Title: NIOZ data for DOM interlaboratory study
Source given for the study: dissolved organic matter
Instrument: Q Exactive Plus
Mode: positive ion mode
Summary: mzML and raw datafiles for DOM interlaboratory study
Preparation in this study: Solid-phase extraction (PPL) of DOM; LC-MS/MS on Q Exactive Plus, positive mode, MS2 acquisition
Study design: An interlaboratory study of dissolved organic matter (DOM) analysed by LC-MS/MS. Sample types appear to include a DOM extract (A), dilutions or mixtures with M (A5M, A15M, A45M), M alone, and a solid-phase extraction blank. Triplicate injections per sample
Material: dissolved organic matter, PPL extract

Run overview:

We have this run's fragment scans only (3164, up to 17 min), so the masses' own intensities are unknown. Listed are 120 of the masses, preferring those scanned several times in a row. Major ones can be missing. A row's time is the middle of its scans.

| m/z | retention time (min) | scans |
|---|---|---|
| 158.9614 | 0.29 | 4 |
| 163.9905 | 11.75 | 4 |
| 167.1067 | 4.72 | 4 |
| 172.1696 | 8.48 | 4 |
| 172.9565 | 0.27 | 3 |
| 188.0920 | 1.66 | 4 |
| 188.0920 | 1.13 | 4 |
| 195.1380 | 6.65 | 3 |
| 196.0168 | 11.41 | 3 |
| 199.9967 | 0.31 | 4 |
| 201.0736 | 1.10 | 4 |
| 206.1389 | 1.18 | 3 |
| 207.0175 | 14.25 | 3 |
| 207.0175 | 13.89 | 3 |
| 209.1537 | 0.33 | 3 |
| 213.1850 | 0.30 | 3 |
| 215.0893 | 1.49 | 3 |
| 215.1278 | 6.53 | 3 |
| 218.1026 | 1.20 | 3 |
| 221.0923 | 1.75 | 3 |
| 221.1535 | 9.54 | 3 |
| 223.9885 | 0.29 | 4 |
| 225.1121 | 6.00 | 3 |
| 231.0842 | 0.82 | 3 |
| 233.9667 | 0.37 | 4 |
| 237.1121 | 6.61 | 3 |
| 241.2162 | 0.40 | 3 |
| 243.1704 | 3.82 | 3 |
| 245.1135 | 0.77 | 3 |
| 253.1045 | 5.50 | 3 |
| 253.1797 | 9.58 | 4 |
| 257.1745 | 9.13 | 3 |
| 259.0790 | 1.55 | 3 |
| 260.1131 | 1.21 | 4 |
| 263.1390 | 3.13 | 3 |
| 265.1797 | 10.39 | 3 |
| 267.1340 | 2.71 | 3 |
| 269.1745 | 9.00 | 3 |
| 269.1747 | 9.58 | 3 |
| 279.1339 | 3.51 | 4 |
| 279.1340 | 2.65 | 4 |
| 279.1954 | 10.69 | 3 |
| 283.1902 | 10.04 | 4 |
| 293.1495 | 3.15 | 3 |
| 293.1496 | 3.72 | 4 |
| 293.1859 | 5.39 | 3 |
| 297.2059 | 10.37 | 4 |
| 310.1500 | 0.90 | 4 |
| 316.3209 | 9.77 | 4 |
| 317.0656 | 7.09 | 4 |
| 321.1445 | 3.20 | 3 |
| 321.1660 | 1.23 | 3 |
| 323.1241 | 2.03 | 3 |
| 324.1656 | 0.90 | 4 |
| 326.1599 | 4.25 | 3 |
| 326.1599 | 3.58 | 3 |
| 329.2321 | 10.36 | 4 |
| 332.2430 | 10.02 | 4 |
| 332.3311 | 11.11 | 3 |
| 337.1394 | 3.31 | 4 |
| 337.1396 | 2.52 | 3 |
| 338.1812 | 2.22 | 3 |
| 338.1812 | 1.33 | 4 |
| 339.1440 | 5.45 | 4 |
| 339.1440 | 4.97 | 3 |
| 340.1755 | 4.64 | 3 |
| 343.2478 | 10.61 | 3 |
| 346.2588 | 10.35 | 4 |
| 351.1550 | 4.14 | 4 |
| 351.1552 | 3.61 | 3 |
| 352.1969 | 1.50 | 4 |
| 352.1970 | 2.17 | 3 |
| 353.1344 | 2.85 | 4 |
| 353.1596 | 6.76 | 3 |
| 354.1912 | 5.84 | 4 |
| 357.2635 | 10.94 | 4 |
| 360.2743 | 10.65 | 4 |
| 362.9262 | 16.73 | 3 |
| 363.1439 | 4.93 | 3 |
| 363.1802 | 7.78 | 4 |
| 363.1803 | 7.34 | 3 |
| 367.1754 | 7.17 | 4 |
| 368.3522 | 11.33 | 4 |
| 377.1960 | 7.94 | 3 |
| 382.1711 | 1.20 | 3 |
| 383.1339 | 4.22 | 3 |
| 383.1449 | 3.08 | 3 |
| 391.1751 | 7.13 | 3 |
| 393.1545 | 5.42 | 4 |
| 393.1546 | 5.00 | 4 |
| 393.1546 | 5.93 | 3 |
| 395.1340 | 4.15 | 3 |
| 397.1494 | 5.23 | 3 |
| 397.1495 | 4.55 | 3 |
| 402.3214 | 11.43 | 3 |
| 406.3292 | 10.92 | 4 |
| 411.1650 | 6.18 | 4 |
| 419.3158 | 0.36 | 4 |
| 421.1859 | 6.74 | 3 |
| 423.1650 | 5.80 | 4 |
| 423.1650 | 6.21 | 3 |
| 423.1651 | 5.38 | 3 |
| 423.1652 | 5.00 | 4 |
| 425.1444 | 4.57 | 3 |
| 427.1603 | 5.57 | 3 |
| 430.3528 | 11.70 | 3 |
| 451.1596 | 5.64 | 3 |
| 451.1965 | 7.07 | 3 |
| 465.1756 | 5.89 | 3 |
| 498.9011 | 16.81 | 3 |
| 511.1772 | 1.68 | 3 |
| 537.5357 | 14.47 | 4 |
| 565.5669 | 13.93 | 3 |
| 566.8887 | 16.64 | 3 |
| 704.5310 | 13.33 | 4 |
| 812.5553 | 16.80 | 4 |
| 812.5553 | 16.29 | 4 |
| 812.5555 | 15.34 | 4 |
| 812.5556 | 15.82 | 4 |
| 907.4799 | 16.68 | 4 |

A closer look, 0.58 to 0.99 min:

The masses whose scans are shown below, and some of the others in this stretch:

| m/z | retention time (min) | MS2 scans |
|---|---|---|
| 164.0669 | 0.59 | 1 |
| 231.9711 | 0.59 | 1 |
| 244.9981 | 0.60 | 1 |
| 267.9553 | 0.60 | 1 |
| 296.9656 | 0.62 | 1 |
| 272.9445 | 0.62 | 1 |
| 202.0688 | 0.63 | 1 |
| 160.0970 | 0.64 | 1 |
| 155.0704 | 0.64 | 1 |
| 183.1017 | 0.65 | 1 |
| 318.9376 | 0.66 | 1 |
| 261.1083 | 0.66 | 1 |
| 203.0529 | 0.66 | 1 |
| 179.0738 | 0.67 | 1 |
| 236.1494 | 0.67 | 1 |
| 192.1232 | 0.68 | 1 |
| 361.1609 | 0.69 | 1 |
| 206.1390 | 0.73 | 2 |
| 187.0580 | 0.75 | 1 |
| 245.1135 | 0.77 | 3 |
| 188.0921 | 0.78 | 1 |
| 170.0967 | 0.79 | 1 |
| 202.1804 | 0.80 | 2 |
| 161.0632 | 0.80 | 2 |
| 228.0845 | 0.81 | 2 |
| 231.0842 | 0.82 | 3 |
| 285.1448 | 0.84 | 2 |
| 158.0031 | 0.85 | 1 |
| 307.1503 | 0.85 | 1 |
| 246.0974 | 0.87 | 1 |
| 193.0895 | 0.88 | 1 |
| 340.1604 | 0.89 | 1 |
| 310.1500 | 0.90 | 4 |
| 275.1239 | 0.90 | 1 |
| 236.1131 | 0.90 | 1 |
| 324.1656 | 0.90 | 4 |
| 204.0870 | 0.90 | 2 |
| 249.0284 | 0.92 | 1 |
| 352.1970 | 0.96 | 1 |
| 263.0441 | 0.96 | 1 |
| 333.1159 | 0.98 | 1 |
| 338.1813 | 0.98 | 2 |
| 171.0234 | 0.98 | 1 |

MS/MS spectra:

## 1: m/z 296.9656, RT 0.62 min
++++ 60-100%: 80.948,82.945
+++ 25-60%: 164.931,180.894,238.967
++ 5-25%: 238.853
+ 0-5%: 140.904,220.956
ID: Reads as inorganic or metal-containing ion. (p = 0.80)

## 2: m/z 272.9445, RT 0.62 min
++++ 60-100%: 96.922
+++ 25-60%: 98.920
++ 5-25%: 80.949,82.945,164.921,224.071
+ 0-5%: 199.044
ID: Reads as inorganic or metal-containing ion. (p = 0.80)

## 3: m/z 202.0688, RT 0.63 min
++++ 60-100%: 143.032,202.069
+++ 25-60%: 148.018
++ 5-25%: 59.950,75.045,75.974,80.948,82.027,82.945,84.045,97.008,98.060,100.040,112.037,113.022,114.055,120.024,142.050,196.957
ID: Tentative composition C6H13NNaO5+. This spectrum alone may not be enough to confirm it. (p = 0.78).
Peak assignments:
  75.045: C3H7O2+
  82.027: C2H5NNaO+
  84.045: C4H6NO+
  98.060: C5H8NO+
  100.040: C4H6NO2+
  112.037: C3H7NNaO2+ (C3H6O3 lost)
  113.022: C3H6NaO3+ (C3H7NO2 lost)
  114.055: C5H8NO2+
  142.050: C6H8NO3+
  143.032: C4H8NaO4+ (C2H5NO lost)
  202.069: precursor
Chance of each structure for C6H13NO5 [M+Na]+:
  Glucosamine, NC1C(O)OC(CO)C(O)C1O (26%)
  2-amino-3,4,5,6-tetrahydroxyhexanal, NC(C=O)C(O)C(O)C(O)CO (7%)
  6-iminohexane-1,2,3,4,5-pentol, N=CC(O)C(O)C(O)C(O)CO (3%)
  not listed (64%)

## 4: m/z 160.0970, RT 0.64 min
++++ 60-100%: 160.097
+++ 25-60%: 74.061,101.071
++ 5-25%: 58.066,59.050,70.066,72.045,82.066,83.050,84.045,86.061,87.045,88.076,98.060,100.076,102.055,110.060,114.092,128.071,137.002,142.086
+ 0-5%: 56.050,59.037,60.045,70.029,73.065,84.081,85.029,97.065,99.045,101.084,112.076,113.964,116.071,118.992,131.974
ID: The ion is C7H14NO3+. Possibly formed in the source. (p = 1.00).
Peak assignments:
  56.050: C3H6N+
  58.066: C3H8N+
  59.050: C3H7O+
  60.045: C2H6NO+
  70.029: C3H4NO+ (C4H10O2 lost)
  70.066: C4H8N+ (C3H6O3 lost)
  72.045: C3H6NO+ (C4H8O2 lost)
  73.065: C4H9O+ (C3H5NO2 lost)
  74.061: C3H8NO+ (C4H6O2 lost)
  82.066: C5H8N+ (C2H6O3 lost)
  83.050: C5H7O+ (C2H7NO2 lost)
  84.045: C4H6NO+ (C3H8O2 lost)
  84.081: C5H10N+ (C2H4O3 lost)
  85.029: C4H5O2+ (C3H9NO lost)
  86.061: C4H8NO+ (C3H6O2 lost)
  87.045: C4H7O2+ (C3H7NO lost)
  88.076: C4H10NO+ (C3H4O2 lost)
  97.065: C6H9O+ (CH5NO2 lost)
  98.060: C5H8NO+ (C2H6O2 lost)
  99.045: C5H7O2+ (C2H7NO lost)
  100.076: C5H10NO+ (C2H4O2 lost)
  102.055: C4H8NO2+ (C3H6O lost)
  110.060: C6H8NO+
  112.076: C6H10NO+ (CH4O2 lost)
  114.092: C6H12NO+ (CH2O2 lost)
  116.071: C5H10NO2+ (C2H4O lost)
  128.071: C6H10NO2+ (CH4O lost)
  142.086: C7H12NO2+ (H2O lost)
  160.097: precursor

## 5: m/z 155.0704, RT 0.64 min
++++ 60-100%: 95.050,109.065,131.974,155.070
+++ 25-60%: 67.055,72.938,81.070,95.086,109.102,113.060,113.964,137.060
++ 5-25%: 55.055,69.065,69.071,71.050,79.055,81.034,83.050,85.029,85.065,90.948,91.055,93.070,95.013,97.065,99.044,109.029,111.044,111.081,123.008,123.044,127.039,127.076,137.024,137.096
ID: The ion is C8H11O3+. (p = 0.99).
Peak assignments:
  55.055: C4H7+
  67.055: C5H7+ (C3H4O3 lost)
  69.071: C5H9+ (C3H2O3 lost)
  71.050: C4H7O+ (C4H4O2 lost)
  79.055: C6H7+ (C2H4O3 lost)
  81.034: C5H5O+ (C3H6O2 lost)
  81.070: C6H9+ (C2H2O3 lost)
  83.050: C5H7O+ (C3H4O2 lost)
  85.029: C4H5O2+ (C4H6O lost)
  85.065: C5H9O+ (C3H2O2 lost)
  91.055: C7H7+ (CH2O2 + H2O lost)
  93.070: C7H9+ (CH2O3 lost)
  95.013: C5H3O2+ (C3H8O lost)
  95.050: C6H7O+ (C2H4O2 lost)
  97.065: C6H9O+ (C2H2O2 lost)
  99.044: C5H7O2+ (C3H4O lost)
  109.029: C6H5O2+ (C2H6O lost)
  109.065: C7H9O+ (CH2O2 lost)
  111.044: C6H7O2+ (C2H4O lost)
  111.081: C7H11O+ (CO2 lost)
  113.060: C6H9O2+ (C2H2O lost)
  123.044: C7H7O2+ (CH4O lost)
  127.039: C6H7O3+ (C2H4 lost)
  127.076: C7H11O2+ (CO lost)
  137.060: C8H9O2+ (H2O lost)
  155.070: precursor

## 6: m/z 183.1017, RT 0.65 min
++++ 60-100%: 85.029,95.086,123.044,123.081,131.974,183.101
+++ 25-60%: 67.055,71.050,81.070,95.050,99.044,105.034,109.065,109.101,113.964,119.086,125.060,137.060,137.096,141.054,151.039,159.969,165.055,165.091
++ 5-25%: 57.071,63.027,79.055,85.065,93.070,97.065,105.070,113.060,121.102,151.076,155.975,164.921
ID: Likely formula C10H14O3 ([M+H]+, ion C10H15O3+). (p = 0.77).
Peak assignments:
  57.071: C4H9+
  67.055: C5H7+
  71.050: C4H7O+
  79.055: C6H7+
  81.070: C6H9+
  85.029: C4H5O2+ (C6H10O lost)
  85.065: C5H9O+ (C5H6O2 lost)
  93.070: C7H9+ (C3H6O3 lost)
  95.050: C6H7O+ (C4H8O2 lost)
  95.086: C7H11+ (C3H4O3 lost)
  97.065: C6H9O+ (C4H6O2 lost)
  99.044: C5H7O2+ (C5H8O lost)
  105.034: C7H5O+
  105.070: C8H9+ (C2H6O3 lost)
  109.065: C7H9O+ (C3H6O2 lost)
  109.101: C8H13+ (C2H2O3 lost)
  113.060: C6H9O2+ (C4H6O lost)
  119.086: C9H11+ (CH2O2 + H2O lost)
  121.102: C9H13+ (CH2O3 lost)
  123.044: C7H7O2+ (C3H8O lost)
  123.081: C8H11O+ (C2H4O2 lost)
  125.060: C7H9O2+ (C3H6O lost)
  137.060: C8H9O2+ (C2H6O lost)
  137.096: C9H13O+ (CH2O2 lost)
  141.054: C7H9O3+ (C3H6 lost)
  151.076: C9H11O2+ (CH4O lost)
  165.091: C10H13O2+ (H2O lost)
  183.101: precursor

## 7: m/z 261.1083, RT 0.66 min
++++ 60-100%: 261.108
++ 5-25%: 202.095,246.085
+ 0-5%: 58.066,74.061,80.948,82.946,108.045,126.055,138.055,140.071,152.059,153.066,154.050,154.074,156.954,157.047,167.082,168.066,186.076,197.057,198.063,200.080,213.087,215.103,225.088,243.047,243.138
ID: Likely formula C10H16N2O6 ([M+H]+, ion C10H17N2O6+). (p = 0.97). Likely class: Carboxylic acids and derivatives.
Peak assignments:
  58.066: C3H8N+
  74.061: C3H8NO+
  108.045: C6H6NO+
  126.055: C6H8NO2+
  138.055: C7H8NO2+
  140.071: C7H10NO2+
  153.066: C7H9N2O2+
  154.050: C7H8NO3+
  167.082: C8H11N2O2+ (C2H6O4 lost)
  168.066: C8H10NO3+ (C2H7NO3 lost)
  186.076: C8H12NO4+ (C2H5NO2 lost)
  197.057: C8H9N2O4+
  213.087: C9H13N2O4+ (CH4O2 lost)
  215.103: C9H15N2O4+ (CH2O2 lost)
  225.088: C10H13N2O4+ (2 H2O lost)
  246.085: C9H14N2O6+•
  261.108: precursor
Chance of each structure for C10H16N2O6 [M+H]+:
  COC1=C(N)CC(O)(CO)C(O)C1=NCC(=O)O (in silico) (12%)
  COC1=C(N)C(O)C(O)(CO)CC1=NCC(=O)O (in silico) (7%)
  not listed (81%)

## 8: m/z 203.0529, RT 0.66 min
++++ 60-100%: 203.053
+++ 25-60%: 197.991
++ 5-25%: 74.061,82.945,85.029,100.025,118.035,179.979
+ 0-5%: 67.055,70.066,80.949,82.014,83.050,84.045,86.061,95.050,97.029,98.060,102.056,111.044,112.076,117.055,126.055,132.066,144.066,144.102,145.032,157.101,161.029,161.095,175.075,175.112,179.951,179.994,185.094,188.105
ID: Tentative composition C6H12NaO6+.

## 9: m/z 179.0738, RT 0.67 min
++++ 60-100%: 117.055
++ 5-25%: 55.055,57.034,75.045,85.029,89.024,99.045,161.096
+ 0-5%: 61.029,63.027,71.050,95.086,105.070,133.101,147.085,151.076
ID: Likely (4-carboxy-3-hydroxybutyl)-dimethylsulfanium, C[S+](C)CCC(O)CC(=O)O or a close isomer (C7H15O3S, [M]+). (p = 0.89).
Peak assignments:
  55.055: C4H7+
  57.034: C3H5O+
  63.027: C2H7S+
  75.045: C3H7O2+
  85.029: C4H5O2+
  89.024: C3H5O3+ (C4H10S lost)
  99.045: C5H7O2+
  117.055: C5H9O3+ (C2H6S lost)

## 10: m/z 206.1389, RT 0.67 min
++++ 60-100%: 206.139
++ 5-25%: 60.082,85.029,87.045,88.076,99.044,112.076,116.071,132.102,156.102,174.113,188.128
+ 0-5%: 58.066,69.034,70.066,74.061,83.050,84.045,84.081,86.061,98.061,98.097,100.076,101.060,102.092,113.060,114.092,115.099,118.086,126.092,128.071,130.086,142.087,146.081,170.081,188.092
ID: The ion is C9H20NO4+. (p = 1.00).
Peak assignments:
  58.066: C3H8N+
  60.082: C3H10N+
  69.034: C4H5O+
  70.066: C4H8N+
  74.061: C3H8NO+
  83.050: C5H7O+
  84.045: C4H6NO+
  84.081: C5H10N+
  85.029: C4H5O2+
  86.061: C4H8NO+
  87.045: C4H7O2+
  88.076: C4H10NO+
  98.061: C5H8NO+
  98.097: C6H12N+
  99.044: C5H7O2+
  100.076: C5H10NO+
  101.060: C5H9O2+
  102.092: C5H12NO+
  112.076: C6H10NO+
  113.060: C6H9O2+
  114.092: C6H12NO+ (C3H8O3 lost)
  116.071: C5H10NO2+ (C4H10O2 lost)
  118.086: C5H12NO2+ (C4H8O2 lost)
  126.092: C7H12NO+
  128.071: C6H10NO2+
  130.086: C6H12NO2+ (C3H8O2 lost)
  132.102: C6H14NO2+ (C3H6O2 lost)
  142.087: C7H12NO2+
  146.081: C6H12NO3+ (C3H8O lost)
  156.102: C8H14NO2+
  174.113: C8H16NO3+ (CH4O lost)
  188.128: C9H18NO3+ (H2O lost)
  206.139: precursor

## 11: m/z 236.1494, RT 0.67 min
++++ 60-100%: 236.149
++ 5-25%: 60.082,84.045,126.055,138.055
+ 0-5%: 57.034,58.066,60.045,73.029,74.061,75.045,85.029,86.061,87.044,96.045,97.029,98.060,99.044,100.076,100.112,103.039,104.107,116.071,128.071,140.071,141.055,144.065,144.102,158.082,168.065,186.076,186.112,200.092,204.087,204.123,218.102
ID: Tentative composition C10H22NO5+. This spectrum alone may not be enough to confirm it. (p = 0.79).
Peak assignments:
  57.034: C3H5O+
  58.066: C3H8N+
  60.045: C2H6NO+
  60.082: C3H10N+
  73.029: C3H5O2+
  74.061: C3H8NO+
  75.045: C3H7O2+
  84.045: C4H6NO+
  85.029: C4H5O2+
  86.061: C4H8NO+
  87.044: C4H7O2+
  96.045: C5H6NO+
  97.029: C5H5O2+
  98.060: C5H8NO+
  99.044: C5H7O2+
  100.076: C5H10NO+
  100.112: C6H14N+
  103.039: C4H7O3+
  104.107: C5H14NO+
  116.071: C5H10NO2+
  126.055: C6H8NO2+
  128.071: C6H10NO2+
  138.055: C7H8NO2+
  140.071: C7H10NO2+
  141.055: C7H9O3+
  144.102: C7H14NO2+ (C3H8O3 lost)
  158.082: C7H12NO3+
  186.112: C9H16NO3+
  236.149: precursor

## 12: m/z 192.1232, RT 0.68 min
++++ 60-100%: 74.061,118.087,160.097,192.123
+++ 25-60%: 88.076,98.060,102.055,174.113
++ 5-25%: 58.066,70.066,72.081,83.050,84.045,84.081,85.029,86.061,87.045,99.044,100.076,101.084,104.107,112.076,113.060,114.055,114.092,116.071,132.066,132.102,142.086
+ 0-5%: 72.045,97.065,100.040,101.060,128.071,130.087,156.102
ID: The ion is C8H18NO4+. (p = 1.00).
Peak assignments:
  58.066: C3H8N+
  70.066: C4H8N+
  72.045: C3H6NO+
  72.081: C4H10N+
  74.061: C3H8NO+
  83.050: C5H7O+
  84.045: C4H6NO+
  84.081: C5H10N+
  85.029: C4H5O2+
  86.061: C4H8NO+
  87.045: C4H7O2+
  88.076: C4H10NO+
  97.065: C6H9O+
  98.060: C5H8NO+
  99.044: C5H7O2+
  100.076: C5H10NO+ (C3H8O3 lost)
  102.055: C4H8NO2+ (C4H10O2 lost)
  104.107: C5H14NO+ (C3H4O3 lost)
  112.076: C6H10NO+
  113.060: C6H9O2+
  114.055: C5H8NO2+
  114.092: C6H12NO+ (C2H6O3 lost)
  116.071: C5H10NO2+ (C3H8O2 lost)
  118.087: C5H12NO2+ (C3H6O2 lost)
  128.071: C6H10NO2+
  130.087: C6H12NO2+ (C2H6O2 lost)
  132.066: C5H10NO3+ (C3H8O lost)
  132.102: C6H14NO2+ (C2H4O2 lost)
  142.086: C7H12NO2+
  160.097: C7H14NO3+ (CH4O lost)
  174.113: C8H16NO3+ (H2O lost)
  192.123: precursor

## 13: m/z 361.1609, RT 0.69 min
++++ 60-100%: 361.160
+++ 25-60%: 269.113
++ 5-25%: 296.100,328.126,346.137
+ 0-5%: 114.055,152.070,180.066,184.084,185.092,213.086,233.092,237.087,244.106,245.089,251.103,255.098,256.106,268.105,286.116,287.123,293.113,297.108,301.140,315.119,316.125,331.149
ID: Likely formula C15H24N2O8 ([M+H]+, ion C15H25N2O8+). (p = 0.97).
Peak assignments:
  184.084: C8H12N2O3+•
  244.106: C10H16N2O5+•
  251.103: C12H15N2O4+
  255.098: C11H15N2O5+
  268.105: C12H16N2O5+•
  269.113: C12H17N2O5+ (C3H8O3 lost)
  293.113: C14H17N2O5+
  346.137: C14H22N2O8+•
  361.160: precursor

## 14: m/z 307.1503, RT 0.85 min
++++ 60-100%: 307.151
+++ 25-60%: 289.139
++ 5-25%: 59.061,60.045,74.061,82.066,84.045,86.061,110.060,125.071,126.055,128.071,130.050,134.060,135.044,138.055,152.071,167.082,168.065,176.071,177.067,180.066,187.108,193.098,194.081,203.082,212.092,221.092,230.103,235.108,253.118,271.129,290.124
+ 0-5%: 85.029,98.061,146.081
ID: Likely formula C12H22N2O7 ([M+H]+, ion C12H23N2O7+). (p = 0.96).
Peak assignments:
  59.061: C2H7N2+
  60.045: C2H6NO+
  74.061: C3H8NO+
  82.066: C5H8N+
  84.045: C4H6NO+
  85.029: C4H5O2+
  86.061: C4H8NO+
  98.061: C5H8NO+
  110.060: C6H8NO+
  125.071: C6H9N2O+
  126.055: C6H8NO2+
  128.071: C6H10NO2+
  130.050: C5H8NO3+
  134.060: C8H8NO+
  135.044: C8H7O2+
  138.055: C7H8NO2+
  146.081: C6H12NO3+
  152.071: C8H10NO2+
  167.082: C8H11N2O2+
  168.065: C8H10NO3+
  176.071: C10H10NO2+
  177.067: C9H9N2O2+
  180.066: C9H10NO3+
  187.108: C8H15N2O3+
  193.098: C10H13N2O2+
  194.081: C10H12NO3+
  203.082: C11H11N2O2+
  212.092: C10H14NO4+
  221.092: C11H13N2O3+
  230.103: C10H16NO5+ (C2H7NO2 lost)
  235.108: C12H15N2O3+
  253.118: C12H17N2O4+ (3 H2O lost)
  271.129: C12H19N2O5+ (2 H2O lost)
  289.139: C12H21N2O6+ (H2O lost)
  290.124: C12H20NO7+ (NH3 lost)
  307.151: precursor

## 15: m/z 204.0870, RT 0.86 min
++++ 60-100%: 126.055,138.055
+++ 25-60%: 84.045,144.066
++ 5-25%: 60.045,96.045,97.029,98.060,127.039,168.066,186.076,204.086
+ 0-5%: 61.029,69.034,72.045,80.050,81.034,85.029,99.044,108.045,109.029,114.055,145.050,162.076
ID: The ion is C8H14NO5+. Possibly formed in the source. (p = 1.00).
Peak assignments:
  60.045: C2H6NO+
  84.045: C4H6NO+
  85.029: C4H5O2+
  96.045: C5H6NO+
  97.029: C5H5O2+
  98.060: C5H8NO+
  109.029: C6H5O2+
  126.055: C6H8NO2+ (C2H6O3 lost)
  127.039: C6H7O3+ (C2H7NO2 lost)
  138.055: C7H8NO2+
  144.066: C6H10NO3+ (C2H4O2 lost)
  168.066: C8H10NO3+ (2 H2O lost)
  186.076: C8H12NO4+ (H2O lost)
  204.086: precursor

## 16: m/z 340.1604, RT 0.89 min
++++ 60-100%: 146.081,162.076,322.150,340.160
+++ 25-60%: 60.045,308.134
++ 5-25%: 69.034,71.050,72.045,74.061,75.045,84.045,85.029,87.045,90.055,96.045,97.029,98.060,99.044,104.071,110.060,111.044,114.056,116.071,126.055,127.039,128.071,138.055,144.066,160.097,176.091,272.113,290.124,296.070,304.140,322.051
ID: Likely formula C13H25NO9 ([M+H]+, ion C13H26NO9+). (p = 0.93).
Peak assignments:
  60.045: C2H6NO+
  69.034: C4H5O+
  71.050: C4H7O+
  72.045: C3H6NO+
  74.061: C3H8NO+
  75.045: C3H7O2+
  84.045: C4H6NO+
  85.029: C4H5O2+
  87.045: C4H7O2+
  90.055: C3H8NO2+
  96.045: C5H6NO+
  97.029: C5H5O2+
  98.060: C5H8NO+
  99.044: C5H7O2+
  104.071: C4H10NO2+
  110.060: C6H8NO+
  111.044: C6H7O2+
  114.056: C5H8NO2+
  116.071: C5H10NO2+
  126.055: C6H8NO2+
  127.039: C6H7O3+
  128.071: C6H10NO2+
  138.055: C7H8NO2+
  144.066: C6H10NO3+
  146.081: C6H12NO3+
  160.097: C7H14NO3+
  162.076: C6H12NO4+
  272.113: C12H18NO6+
  290.124: C12H20NO7+
  304.140: C13H22NO7+ (2 H2O lost)
  322.150: C13H24NO8+ (H2O lost)
  340.160: precursor
Chance of each structure for C13H25NO9 [M+H]+:
  Camiglibose, COC1OC(CN2CC(O)C(O)C(O)C2CO)C(O)C(O)C1O (20%)
  OCC1NC(CC2OC(CO)C(O)C(O)C2O)C(O)C(O)C1O (3%)
  not listed (77%)

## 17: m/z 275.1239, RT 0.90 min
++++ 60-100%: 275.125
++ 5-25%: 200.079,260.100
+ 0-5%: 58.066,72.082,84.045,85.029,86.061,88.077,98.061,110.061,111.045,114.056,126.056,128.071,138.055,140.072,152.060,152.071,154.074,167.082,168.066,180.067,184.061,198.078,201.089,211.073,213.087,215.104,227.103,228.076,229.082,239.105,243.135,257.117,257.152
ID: Likely formula C11H18N2O6 ([M+H]+, ion C11H19N2O6+). (p = 0.95). Likely class: Carboxylic acids and derivatives.
Peak assignments:
  58.066: C3H8N+
  72.082: C4H10N+
  84.045: C4H6NO+
  85.029: C4H5O2+
  86.061: C4H8NO+
  88.077: C4H10NO+
  98.061: C5H8NO+
  110.061: C6H8NO+
  111.045: C6H7O2+
  114.056: C5H8NO2+
  126.056: C6H8NO2+
  128.071: C6H10NO2+
  138.055: C7H8NO2+
  140.072: C7H10NO2+
  152.071: C8H10NO2+
  167.082: C8H11N2O2+
  168.066: C8H10NO3+
  180.067: C9H10NO3+
  184.061: C8H10NO4+ (C3H9NO2 lost)
  200.079: C8H12N2O4+•
  213.087: C9H13N2O4+ (C2H6O2 lost)
  215.104: C9H15N2O4+ (C2H4O2 lost)
  227.103: C10H15N2O4+ (CH4O2 lost)
  229.082: C9H13N2O5+ (C2H6O lost)
  260.100: C10H16N2O6+•
  275.125: precursor
Chance of each structure for C11H18N2O6 [M+H]+:
  Palythine-serine, COC1=C(NC(CO)C(=O)O)CC(O)(CO)CC1=N (7%)
  COC1=C(NCO)CC(O)(CO)CC1=NCC(=O)O (in silico) (3%)
  not listed (90%)

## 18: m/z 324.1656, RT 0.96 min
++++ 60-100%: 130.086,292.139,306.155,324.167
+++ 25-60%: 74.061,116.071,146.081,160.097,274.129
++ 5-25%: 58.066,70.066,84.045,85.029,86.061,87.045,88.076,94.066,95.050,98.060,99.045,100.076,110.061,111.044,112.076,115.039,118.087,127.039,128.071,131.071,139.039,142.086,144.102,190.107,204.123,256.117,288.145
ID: The ion is C13H26NO8+. (p = 1.00). Likely class: Organooxygen compounds.
Peak assignments:
  58.066: C3H8N+
  70.066: C4H8N+
  74.061: C3H8NO+
  84.045: C4H6NO+
  85.029: C4H5O2+
  86.061: C4H8NO+
  87.045: C4H7O2+
  88.076: C4H10NO+
  94.066: C6H8N+
  95.050: C6H7O+
  98.060: C5H8NO+
  99.045: C5H7O2+
  100.076: C5H10NO+
  110.061: C6H8NO+
  111.044: C6H7O2+
  112.076: C6H10NO+
  115.039: C5H7O3+
  116.071: C5H10NO2+
  118.087: C5H12NO2+
  127.039: C6H7O3+
  128.071: C6H10NO2+
  130.086: C6H12NO2+
  131.071: C6H11O3+
  139.039: C7H7O3+
  142.086: C7H12NO2+
  144.102: C7H14NO2+
  146.081: C6H12NO3+
  160.097: C7H14NO3+
  190.107: C8H16NO4+
  204.123: C9H18NO4+
  274.129: C12H20NO6+
  288.145: C13H22NO6+ (2 H2O lost)
  292.139: C12H22NO7+ (CH4O lost)
  306.155: C13H24NO7+ (H2O lost)
  324.167: precursor

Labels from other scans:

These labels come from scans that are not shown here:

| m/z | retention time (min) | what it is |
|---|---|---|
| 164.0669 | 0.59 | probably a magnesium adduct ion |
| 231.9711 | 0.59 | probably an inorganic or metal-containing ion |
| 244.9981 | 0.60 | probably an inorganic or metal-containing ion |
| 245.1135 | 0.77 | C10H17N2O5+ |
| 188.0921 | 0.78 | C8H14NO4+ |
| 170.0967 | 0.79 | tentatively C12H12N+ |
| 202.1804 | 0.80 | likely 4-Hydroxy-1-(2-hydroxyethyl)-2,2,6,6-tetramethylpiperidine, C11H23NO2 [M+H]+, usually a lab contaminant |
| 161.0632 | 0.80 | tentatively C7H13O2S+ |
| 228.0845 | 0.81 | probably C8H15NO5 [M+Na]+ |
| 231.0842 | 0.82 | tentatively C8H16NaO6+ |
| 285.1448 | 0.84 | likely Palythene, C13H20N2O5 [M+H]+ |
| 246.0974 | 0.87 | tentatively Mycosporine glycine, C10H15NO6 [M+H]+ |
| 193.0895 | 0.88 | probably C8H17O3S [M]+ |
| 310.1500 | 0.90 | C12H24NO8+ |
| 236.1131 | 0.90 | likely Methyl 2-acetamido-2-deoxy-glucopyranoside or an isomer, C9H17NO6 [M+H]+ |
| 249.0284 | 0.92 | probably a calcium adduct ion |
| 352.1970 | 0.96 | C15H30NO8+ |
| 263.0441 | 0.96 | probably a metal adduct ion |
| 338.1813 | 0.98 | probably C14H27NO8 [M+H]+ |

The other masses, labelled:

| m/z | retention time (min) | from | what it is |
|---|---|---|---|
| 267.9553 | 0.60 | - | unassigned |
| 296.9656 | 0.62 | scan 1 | probably an inorganic or metal-containing ion |
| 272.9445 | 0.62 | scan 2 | probably an inorganic or metal-containing ion |
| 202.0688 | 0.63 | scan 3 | tentatively C6H13NNaO5+ |
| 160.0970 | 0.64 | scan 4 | C7H14NO3+ |
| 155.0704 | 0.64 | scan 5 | C8H11O3+ |
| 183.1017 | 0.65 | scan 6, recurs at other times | probably C10H14O3 [M+H]+ (perhaps background, or a peak's tail) |
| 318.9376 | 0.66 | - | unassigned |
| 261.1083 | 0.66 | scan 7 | probably C10H16N2O6 [M+H]+ |
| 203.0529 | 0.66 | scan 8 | tentatively C6H12NaO6+ |
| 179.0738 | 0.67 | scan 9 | likely (4-carboxy-3-hydroxybutyl)-dimethylsulfanium or an isomer, C7H15O3S [M]+ |
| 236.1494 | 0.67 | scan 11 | tentatively C10H22NO5+ |
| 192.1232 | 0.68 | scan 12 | C8H18NO4+ |
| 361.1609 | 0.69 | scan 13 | probably C15H24N2O8 [M+H]+ |
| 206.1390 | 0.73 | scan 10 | C9H20NO4+ |
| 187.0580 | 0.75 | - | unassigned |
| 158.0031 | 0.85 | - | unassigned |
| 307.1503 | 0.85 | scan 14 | probably C12H22N2O7 [M+H]+ |
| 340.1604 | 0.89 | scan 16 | probably C13H25NO9 [M+H]+ |
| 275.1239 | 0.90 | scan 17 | probably C11H18N2O6 [M+H]+ |
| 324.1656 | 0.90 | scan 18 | C13H26NO8+ |
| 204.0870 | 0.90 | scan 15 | C8H14NO5+ |
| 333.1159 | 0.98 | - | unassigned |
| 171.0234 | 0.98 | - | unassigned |